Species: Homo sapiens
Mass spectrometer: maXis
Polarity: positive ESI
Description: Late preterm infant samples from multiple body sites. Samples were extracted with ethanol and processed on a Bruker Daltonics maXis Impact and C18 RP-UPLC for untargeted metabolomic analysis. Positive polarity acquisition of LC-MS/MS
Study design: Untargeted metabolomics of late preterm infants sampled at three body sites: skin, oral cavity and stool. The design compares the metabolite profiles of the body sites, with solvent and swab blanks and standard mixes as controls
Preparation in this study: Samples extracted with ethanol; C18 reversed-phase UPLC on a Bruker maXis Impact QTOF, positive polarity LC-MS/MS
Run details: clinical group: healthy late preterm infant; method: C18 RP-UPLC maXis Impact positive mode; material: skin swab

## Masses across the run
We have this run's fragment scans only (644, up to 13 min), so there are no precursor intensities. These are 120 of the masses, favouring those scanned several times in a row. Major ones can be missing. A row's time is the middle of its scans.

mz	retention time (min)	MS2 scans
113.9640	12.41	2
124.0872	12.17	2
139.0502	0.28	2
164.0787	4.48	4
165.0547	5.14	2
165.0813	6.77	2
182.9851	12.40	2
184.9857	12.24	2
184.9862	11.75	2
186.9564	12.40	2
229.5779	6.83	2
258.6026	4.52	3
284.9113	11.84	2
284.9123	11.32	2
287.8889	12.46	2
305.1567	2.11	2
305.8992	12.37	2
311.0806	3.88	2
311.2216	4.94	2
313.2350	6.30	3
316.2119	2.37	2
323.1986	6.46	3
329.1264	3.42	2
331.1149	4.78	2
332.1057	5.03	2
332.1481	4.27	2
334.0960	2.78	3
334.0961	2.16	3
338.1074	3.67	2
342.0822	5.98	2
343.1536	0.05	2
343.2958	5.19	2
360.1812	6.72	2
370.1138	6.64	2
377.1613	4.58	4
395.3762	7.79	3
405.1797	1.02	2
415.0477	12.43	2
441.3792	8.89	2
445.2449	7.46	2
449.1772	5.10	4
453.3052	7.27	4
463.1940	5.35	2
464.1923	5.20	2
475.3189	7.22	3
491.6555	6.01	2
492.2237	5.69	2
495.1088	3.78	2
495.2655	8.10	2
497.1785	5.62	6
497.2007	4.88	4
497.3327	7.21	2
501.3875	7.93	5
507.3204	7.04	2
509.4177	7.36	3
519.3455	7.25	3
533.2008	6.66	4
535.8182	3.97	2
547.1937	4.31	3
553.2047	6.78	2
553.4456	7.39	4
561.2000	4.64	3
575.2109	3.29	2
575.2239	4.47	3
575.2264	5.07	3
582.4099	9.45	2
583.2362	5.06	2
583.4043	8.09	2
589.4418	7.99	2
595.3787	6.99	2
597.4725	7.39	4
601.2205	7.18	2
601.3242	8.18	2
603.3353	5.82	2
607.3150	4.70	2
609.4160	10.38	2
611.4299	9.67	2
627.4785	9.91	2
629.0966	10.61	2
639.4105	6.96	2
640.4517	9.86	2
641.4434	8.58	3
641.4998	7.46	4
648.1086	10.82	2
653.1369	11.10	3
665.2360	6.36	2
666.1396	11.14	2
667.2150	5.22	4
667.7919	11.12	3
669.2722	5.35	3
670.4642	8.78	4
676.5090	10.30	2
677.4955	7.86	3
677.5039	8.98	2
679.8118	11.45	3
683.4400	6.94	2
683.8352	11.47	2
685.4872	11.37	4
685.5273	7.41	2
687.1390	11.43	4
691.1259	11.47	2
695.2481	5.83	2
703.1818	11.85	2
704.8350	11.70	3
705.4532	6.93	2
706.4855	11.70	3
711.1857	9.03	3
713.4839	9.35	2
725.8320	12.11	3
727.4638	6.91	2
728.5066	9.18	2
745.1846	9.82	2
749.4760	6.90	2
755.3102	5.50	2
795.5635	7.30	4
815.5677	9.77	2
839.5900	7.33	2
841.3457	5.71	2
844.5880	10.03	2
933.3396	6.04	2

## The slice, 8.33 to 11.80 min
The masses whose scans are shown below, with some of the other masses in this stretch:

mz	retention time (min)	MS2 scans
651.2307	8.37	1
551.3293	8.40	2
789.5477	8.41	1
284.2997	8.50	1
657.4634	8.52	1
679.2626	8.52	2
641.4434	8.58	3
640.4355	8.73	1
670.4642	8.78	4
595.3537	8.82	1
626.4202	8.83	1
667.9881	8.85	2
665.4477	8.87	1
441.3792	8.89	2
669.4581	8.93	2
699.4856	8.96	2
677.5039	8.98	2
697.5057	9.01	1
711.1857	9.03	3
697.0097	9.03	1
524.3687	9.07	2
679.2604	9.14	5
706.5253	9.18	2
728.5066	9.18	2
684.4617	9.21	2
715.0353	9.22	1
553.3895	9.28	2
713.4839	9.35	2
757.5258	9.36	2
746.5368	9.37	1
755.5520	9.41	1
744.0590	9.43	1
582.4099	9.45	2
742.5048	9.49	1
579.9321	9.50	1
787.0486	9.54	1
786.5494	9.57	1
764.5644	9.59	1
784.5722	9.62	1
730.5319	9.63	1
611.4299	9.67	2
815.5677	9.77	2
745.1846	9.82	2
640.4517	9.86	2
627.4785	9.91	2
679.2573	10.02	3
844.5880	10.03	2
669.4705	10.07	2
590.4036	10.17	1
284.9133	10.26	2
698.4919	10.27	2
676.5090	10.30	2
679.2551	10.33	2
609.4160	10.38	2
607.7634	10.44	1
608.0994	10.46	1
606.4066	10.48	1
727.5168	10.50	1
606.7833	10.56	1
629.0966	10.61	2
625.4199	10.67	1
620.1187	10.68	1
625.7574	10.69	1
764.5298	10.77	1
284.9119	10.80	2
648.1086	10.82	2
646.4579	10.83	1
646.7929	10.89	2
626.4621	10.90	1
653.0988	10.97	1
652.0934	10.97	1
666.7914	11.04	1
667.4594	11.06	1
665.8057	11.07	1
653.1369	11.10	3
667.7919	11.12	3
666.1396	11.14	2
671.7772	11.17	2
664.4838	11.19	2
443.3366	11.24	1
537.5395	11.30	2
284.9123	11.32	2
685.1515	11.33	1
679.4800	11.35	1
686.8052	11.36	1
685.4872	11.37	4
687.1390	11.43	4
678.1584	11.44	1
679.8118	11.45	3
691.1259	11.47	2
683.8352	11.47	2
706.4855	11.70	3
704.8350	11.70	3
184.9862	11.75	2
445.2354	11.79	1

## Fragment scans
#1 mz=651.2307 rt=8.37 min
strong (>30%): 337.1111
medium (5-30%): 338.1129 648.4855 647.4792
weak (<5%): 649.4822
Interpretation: Tentative formulas, best first: C31H39O15+, score 0.25.

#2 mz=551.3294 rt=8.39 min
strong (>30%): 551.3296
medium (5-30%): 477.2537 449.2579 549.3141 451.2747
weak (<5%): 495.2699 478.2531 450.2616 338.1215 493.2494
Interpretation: Ion formula probably C33H44FN2O4+. A better scan would help confirm this.
Fragment ions:
- 338.1215 = C20H17FNO3+
- 477.2537 = C29H34FN2O3+ (loss of C4H10O)
- 493.2494 = C29H34FN2O4+ (loss of C4H10)
- 495.2699 = C29H36FN2O4+ (loss of C4H8)
- 551.3296 = C33H44FN2O4+ precursor
Structure candidates for C33H43FN2O4 [M+H]+, most likely first:
- Cc1nc2c(cc(C3CCC(C)(C)CC3)n2C)c(-c2cc(F)c3c(c2C)CCCO3)c1C(OC(C)(C)C)C(=O)O, p=0.27
- something else, p=0.73

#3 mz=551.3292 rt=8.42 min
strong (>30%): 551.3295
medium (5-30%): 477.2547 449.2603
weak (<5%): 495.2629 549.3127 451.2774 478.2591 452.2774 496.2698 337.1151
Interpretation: Ion C33H44FN2O4+, likely [M+H]+ of C33H43FN2O4; structure open. A better scan would help confirm this.
Fragment ions:
- 337.1151 = C19H17N2O4+
- 477.2547 = C29H34FN2O3+ (loss of C4H10O)
- 495.2629 = C29H36FN2O4+ (loss of C4H8)
- 551.3295 = C33H44FN2O4+ precursor
Structure candidates for C33H43FN2O4 [M+H]+, most likely first:
- Cc1nc2c(cc(C3CCC(C)(C)CC3)n2C)c(-c2cc(F)c3c(c2C)CCCO3)c1C(OC(C)(C)C)C(=O)O, p=0.27
- something else, p=0.73

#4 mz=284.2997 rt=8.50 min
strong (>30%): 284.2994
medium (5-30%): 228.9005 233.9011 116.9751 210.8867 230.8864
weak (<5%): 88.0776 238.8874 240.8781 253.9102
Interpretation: Likely inorganic or metal-containing ion.

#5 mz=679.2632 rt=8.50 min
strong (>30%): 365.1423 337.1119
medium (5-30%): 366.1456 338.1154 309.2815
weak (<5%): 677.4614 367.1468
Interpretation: Tentative formulas, best first: C33H43O15+, score 0.21.

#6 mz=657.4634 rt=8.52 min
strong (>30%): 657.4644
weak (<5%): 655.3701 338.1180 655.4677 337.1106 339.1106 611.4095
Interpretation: Ion formula probably C34H66NaO10+. A better scan would help confirm this.

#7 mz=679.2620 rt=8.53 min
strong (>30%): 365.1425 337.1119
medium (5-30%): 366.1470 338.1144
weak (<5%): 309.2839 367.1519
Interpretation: Tentative formulas, best first: C33H43O15+, score 0.38.

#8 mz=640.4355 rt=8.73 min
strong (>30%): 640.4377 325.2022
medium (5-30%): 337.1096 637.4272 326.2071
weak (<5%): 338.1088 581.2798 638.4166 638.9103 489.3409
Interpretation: Tentative formulas, best first: C35H63NO7P+, score 0.29; C42H58NO4+, score 0.10.

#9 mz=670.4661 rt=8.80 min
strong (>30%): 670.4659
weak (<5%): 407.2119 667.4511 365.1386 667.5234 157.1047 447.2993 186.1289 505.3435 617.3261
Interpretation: Tentative formulas, best first: C40H64NO7+, score 0.16.

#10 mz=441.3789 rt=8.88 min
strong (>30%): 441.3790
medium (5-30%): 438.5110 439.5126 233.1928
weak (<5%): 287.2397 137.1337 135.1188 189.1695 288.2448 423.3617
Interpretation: Ion formula probably C30H49O2+. A better scan would help confirm this.

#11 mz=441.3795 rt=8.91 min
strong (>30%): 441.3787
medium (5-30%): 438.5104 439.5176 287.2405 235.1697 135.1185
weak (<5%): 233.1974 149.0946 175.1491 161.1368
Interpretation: Small ions: 135.1185 C10H15+.

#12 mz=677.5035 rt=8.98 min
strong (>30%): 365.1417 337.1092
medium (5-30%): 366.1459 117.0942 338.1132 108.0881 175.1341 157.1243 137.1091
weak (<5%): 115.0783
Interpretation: Ion formula probably C37H70N2NaO7+. A better scan would help confirm this.

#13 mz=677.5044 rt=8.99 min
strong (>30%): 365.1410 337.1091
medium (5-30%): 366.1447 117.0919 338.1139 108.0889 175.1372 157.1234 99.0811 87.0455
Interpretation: Ion formula probably C37H70N2NaO7+. A better scan would help confirm this.

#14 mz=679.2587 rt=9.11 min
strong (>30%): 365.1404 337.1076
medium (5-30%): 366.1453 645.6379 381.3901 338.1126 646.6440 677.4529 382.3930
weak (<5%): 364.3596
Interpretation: Tentative formulas, best first: C33H43O15+, score 0.30.

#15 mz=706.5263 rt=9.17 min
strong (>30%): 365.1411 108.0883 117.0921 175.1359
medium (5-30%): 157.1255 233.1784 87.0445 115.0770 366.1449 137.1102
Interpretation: Ion formula probably C41H73NO6P+. This ion alone may not settle the call.

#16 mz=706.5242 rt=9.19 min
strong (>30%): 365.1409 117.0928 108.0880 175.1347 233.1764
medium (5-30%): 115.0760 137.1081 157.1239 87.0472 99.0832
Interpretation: Ion formula probably C41H73NO6P+. This ion alone may not settle the call.

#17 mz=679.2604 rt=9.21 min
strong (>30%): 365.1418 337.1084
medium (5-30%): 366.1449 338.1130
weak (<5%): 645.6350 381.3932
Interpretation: Tentative formulas, best first: C33H43O15+, score 0.34; C31H44NaO15+, score 0.09.

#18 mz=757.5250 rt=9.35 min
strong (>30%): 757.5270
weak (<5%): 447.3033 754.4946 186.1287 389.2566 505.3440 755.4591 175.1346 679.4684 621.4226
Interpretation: Ion formula probably C42H75N2NaO6P+. This ion alone may not settle the call.
Fragment ions:
- 186.1287 = C13H16N+
- 757.5270 = C42H75N2NaO6P+ precursor

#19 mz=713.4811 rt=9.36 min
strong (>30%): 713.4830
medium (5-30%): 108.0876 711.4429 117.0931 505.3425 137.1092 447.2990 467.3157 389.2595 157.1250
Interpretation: Small ions: 137.1092 C8H13N2+, 117.0931 C6H13O2+.

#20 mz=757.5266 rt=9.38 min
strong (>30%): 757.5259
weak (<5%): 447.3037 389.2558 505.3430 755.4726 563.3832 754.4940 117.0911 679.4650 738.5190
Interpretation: Ion formula probably C42H75N2NaO6P+. This ion alone may not settle the call.
Fragment ions:
- 117.0911 = C6H13O2+
- 757.5259 = C42H75N2NaO6P+ precursor

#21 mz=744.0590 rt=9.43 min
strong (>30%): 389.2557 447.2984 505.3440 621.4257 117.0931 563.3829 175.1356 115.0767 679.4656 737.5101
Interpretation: Small ions: 117.0931 C6H13O2+.

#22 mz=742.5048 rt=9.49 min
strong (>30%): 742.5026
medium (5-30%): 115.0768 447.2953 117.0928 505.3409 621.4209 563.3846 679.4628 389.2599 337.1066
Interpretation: Small ions: 117.0928 C6H13O2+. Tentative formulas, best first: C40H73NO9P+, score 0.30.

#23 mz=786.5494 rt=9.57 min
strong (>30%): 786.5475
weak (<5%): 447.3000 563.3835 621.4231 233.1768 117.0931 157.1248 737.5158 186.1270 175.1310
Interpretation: Tentatively the lipid PC O-36:6 (C44H78NO7P, [M+Na]+). This ion alone may not settle the call.
Fragment ions:
- 117.0931 = C6H13O2+
- 233.1768 = C12H25O4+
- 786.5475 = C44H78NNaO7P+ precursor

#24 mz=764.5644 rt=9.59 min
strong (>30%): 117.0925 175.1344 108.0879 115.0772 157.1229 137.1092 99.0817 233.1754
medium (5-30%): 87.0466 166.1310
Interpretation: Appears at about the same time as scan 23, and together they fit one molecule, C44H78NO7P, as [M+Na]+ there and [M+H]+ here. The ion is then C44H79NO7P+.
Fragment ions:
- 99.0817 = C6H11O+
- 115.0772 = C6H11O2+
- 117.0925 = C6H13O2+
- 157.1229 = C9H17O2+
- 175.1344 = C9H19O3+
- 233.1754 = C12H25O4+

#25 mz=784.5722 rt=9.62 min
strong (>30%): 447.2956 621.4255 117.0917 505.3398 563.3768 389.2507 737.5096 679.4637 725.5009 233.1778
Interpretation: Ion formula probably C44H83NO6PS+. A better scan would help confirm this.
Fragment ions:
- 117.0917 = C6H13O2+
- 447.2956 = C27H43O3S+
- 725.5009 = C41H74O6PS+ (loss of C3H9N)
Structure candidates for C44H83NO6PS [M]+, most likely first:
- arachidonoyl monothiophosphatidylcholine, CCCCCC=CCC=CCC=CCC=CCCCC(=O)SC(COCCCCCCCCCCCCCCCC)COP(=O)(O)OCC[N+](C)(C)C, p=0.27
- something else, p=0.73

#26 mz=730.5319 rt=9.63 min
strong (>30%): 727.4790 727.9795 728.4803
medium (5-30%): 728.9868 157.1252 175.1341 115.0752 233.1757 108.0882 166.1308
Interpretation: Unknown.

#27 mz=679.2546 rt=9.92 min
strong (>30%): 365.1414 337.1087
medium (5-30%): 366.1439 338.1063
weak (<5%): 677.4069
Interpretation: Tentative formulas, best first: C40H39O10+, score 0.12.

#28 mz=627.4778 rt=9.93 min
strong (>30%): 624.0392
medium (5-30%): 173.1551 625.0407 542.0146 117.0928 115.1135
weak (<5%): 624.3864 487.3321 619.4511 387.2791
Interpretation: Small ions: 117.0928 C6H13O2+, 115.1135 C7H15O+.

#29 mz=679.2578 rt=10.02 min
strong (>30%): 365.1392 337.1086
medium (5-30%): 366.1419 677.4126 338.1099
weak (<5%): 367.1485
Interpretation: Tentative formulas, best first: C33H43O15+, score 0.22.

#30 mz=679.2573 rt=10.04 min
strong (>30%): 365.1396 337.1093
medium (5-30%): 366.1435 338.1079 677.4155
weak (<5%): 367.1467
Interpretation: Tentative formulas, best first: C33H43O15+, score 0.28.

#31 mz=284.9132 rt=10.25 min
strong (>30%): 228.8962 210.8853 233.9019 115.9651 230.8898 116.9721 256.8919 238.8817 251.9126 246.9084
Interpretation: Likely inorganic or metal-containing ion.

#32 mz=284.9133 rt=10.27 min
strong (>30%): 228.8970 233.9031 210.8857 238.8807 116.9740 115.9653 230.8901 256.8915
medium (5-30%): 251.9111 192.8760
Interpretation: Likely inorganic or metal-containing ion.

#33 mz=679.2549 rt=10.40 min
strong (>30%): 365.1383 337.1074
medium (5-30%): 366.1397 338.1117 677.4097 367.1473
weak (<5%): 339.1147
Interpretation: Tentative formulas, best first: C40H39O10+, score 0.14.

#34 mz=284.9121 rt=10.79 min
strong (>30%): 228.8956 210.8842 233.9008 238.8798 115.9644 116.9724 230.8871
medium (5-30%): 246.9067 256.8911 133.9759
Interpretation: Likely inorganic or metal-containing ion.

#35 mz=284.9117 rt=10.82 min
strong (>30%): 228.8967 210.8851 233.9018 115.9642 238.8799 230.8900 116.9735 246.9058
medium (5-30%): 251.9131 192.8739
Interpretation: Likely inorganic or metal-containing ion.

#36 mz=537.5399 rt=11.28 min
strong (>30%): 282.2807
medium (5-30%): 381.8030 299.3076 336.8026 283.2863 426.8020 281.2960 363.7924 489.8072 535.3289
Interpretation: [M+H]+ of C34H68N2O2; a weak lead is N-[2-(hexadecanoylamino)ethyl]hexadecanamide, CCCCCCCCCCCCCCCC(=O)NCCNC(=O)CCCCCCCCCCCCCCC or something close to it. Class: Fatty Acyls.
Fragment ions:
- 281.2960 = C18H37N2+
- 282.2807 = C18H36NO+
- 299.3076 = C18H39N2O+

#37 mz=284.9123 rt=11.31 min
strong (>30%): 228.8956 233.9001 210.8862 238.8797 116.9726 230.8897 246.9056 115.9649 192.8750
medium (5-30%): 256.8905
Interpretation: Likely inorganic or metal-containing ion.

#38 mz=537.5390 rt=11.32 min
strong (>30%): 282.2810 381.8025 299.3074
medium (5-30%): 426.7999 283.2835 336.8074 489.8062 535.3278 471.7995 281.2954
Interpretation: [M+H]+ of C34H68N2O2; a weak lead is N-[2-(hexadecanoylamino)ethyl]hexadecanamide, CCCCCCCCCCCCCCCC(=O)NCCNC(=O)CCCCCCCCCCCCCCC or something close to it. Much of the strong signal is not assigned to this ion.

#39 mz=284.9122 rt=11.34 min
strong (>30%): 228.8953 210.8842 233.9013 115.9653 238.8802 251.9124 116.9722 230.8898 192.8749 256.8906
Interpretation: Likely inorganic or metal-containing ion.

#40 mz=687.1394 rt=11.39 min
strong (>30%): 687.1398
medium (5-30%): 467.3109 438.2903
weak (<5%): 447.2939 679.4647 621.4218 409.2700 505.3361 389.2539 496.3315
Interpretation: Not annotated.

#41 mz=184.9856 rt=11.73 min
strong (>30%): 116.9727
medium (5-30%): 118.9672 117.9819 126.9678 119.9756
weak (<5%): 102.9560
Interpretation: Likely inorganic or metal-containing ion.

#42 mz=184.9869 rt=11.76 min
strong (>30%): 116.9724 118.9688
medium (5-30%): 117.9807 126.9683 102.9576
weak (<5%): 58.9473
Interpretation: Likely inorganic or metal-containing ion.

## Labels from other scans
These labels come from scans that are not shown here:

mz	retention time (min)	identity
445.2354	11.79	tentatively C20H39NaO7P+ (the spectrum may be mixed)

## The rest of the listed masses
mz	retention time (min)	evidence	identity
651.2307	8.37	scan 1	no label
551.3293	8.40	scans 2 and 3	probably C33H43FN2O4 [M+H]+
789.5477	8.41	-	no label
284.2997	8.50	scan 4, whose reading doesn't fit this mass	no label
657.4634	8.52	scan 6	tentatively C34H66NaO10+
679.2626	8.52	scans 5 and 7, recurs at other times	no label (perhaps background, or a peak's tail)
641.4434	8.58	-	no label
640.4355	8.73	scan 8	no label
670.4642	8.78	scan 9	no label
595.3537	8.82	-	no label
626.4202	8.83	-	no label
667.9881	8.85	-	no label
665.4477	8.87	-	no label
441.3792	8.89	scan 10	tentatively C30H49O2+
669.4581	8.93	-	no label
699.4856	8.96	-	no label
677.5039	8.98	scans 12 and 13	tentatively C37H70N2NaO7+
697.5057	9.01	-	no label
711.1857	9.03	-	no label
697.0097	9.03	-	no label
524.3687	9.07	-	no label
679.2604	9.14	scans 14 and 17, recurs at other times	no label (perhaps background, or a peak's tail)
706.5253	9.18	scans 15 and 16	tentatively C41H73NO6P+
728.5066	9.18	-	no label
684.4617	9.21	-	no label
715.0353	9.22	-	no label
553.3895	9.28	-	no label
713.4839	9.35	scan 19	no label
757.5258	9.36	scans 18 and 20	tentatively C42H75N2NaO6P+
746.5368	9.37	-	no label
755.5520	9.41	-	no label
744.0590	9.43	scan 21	no label
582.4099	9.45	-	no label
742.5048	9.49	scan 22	no label
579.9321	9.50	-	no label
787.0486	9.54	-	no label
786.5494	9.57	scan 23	tentatively PC O-36:6, C44H78NO7P [M+Na]+
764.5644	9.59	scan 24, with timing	probably [M+H]+ of the molecule that gives 786.5494 (tentatively PC O-36:6)
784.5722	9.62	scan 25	tentatively C44H83NO6PS+
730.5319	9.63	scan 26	no label
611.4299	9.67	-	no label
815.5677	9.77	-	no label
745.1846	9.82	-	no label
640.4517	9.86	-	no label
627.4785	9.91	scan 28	no label
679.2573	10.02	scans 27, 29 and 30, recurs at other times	no label (perhaps background, or a peak's tail)
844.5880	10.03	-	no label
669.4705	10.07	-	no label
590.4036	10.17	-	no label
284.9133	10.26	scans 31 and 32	probably an inorganic or metal-containing ion
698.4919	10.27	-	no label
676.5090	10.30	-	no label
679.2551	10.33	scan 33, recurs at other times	no label (perhaps background, or a peak's tail)
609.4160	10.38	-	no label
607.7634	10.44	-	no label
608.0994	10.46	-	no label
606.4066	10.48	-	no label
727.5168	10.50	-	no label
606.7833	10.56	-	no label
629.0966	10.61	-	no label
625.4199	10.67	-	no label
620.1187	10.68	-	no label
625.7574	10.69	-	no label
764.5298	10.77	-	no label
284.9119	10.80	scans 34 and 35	probably an inorganic or metal-containing ion
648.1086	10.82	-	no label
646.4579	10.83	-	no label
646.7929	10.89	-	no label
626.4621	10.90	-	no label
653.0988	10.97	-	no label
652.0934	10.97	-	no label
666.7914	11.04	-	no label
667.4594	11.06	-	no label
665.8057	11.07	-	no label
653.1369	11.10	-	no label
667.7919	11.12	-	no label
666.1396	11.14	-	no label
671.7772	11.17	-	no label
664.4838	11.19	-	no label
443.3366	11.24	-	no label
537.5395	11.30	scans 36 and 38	tentatively N-[2-(hexadecanoylamino)ethyl]hexadecanamide or an isomer, C34H68N2O2 [M+H]+, usually a lab contaminant
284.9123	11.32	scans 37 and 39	probably an inorganic or metal-containing ion
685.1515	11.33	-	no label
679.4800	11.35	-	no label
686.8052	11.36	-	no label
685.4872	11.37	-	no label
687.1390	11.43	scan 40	no label
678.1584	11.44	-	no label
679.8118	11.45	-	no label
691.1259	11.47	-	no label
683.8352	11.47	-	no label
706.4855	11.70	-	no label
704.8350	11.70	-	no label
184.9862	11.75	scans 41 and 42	probably an inorganic or metal-containing ion

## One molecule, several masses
- At 9.57 min, 2 masses probably come from one molecule, tentatively PC O-36:6 (C44H78NO7P): 786.5494 [M+Na]+ and 764.5644 [M+H]+.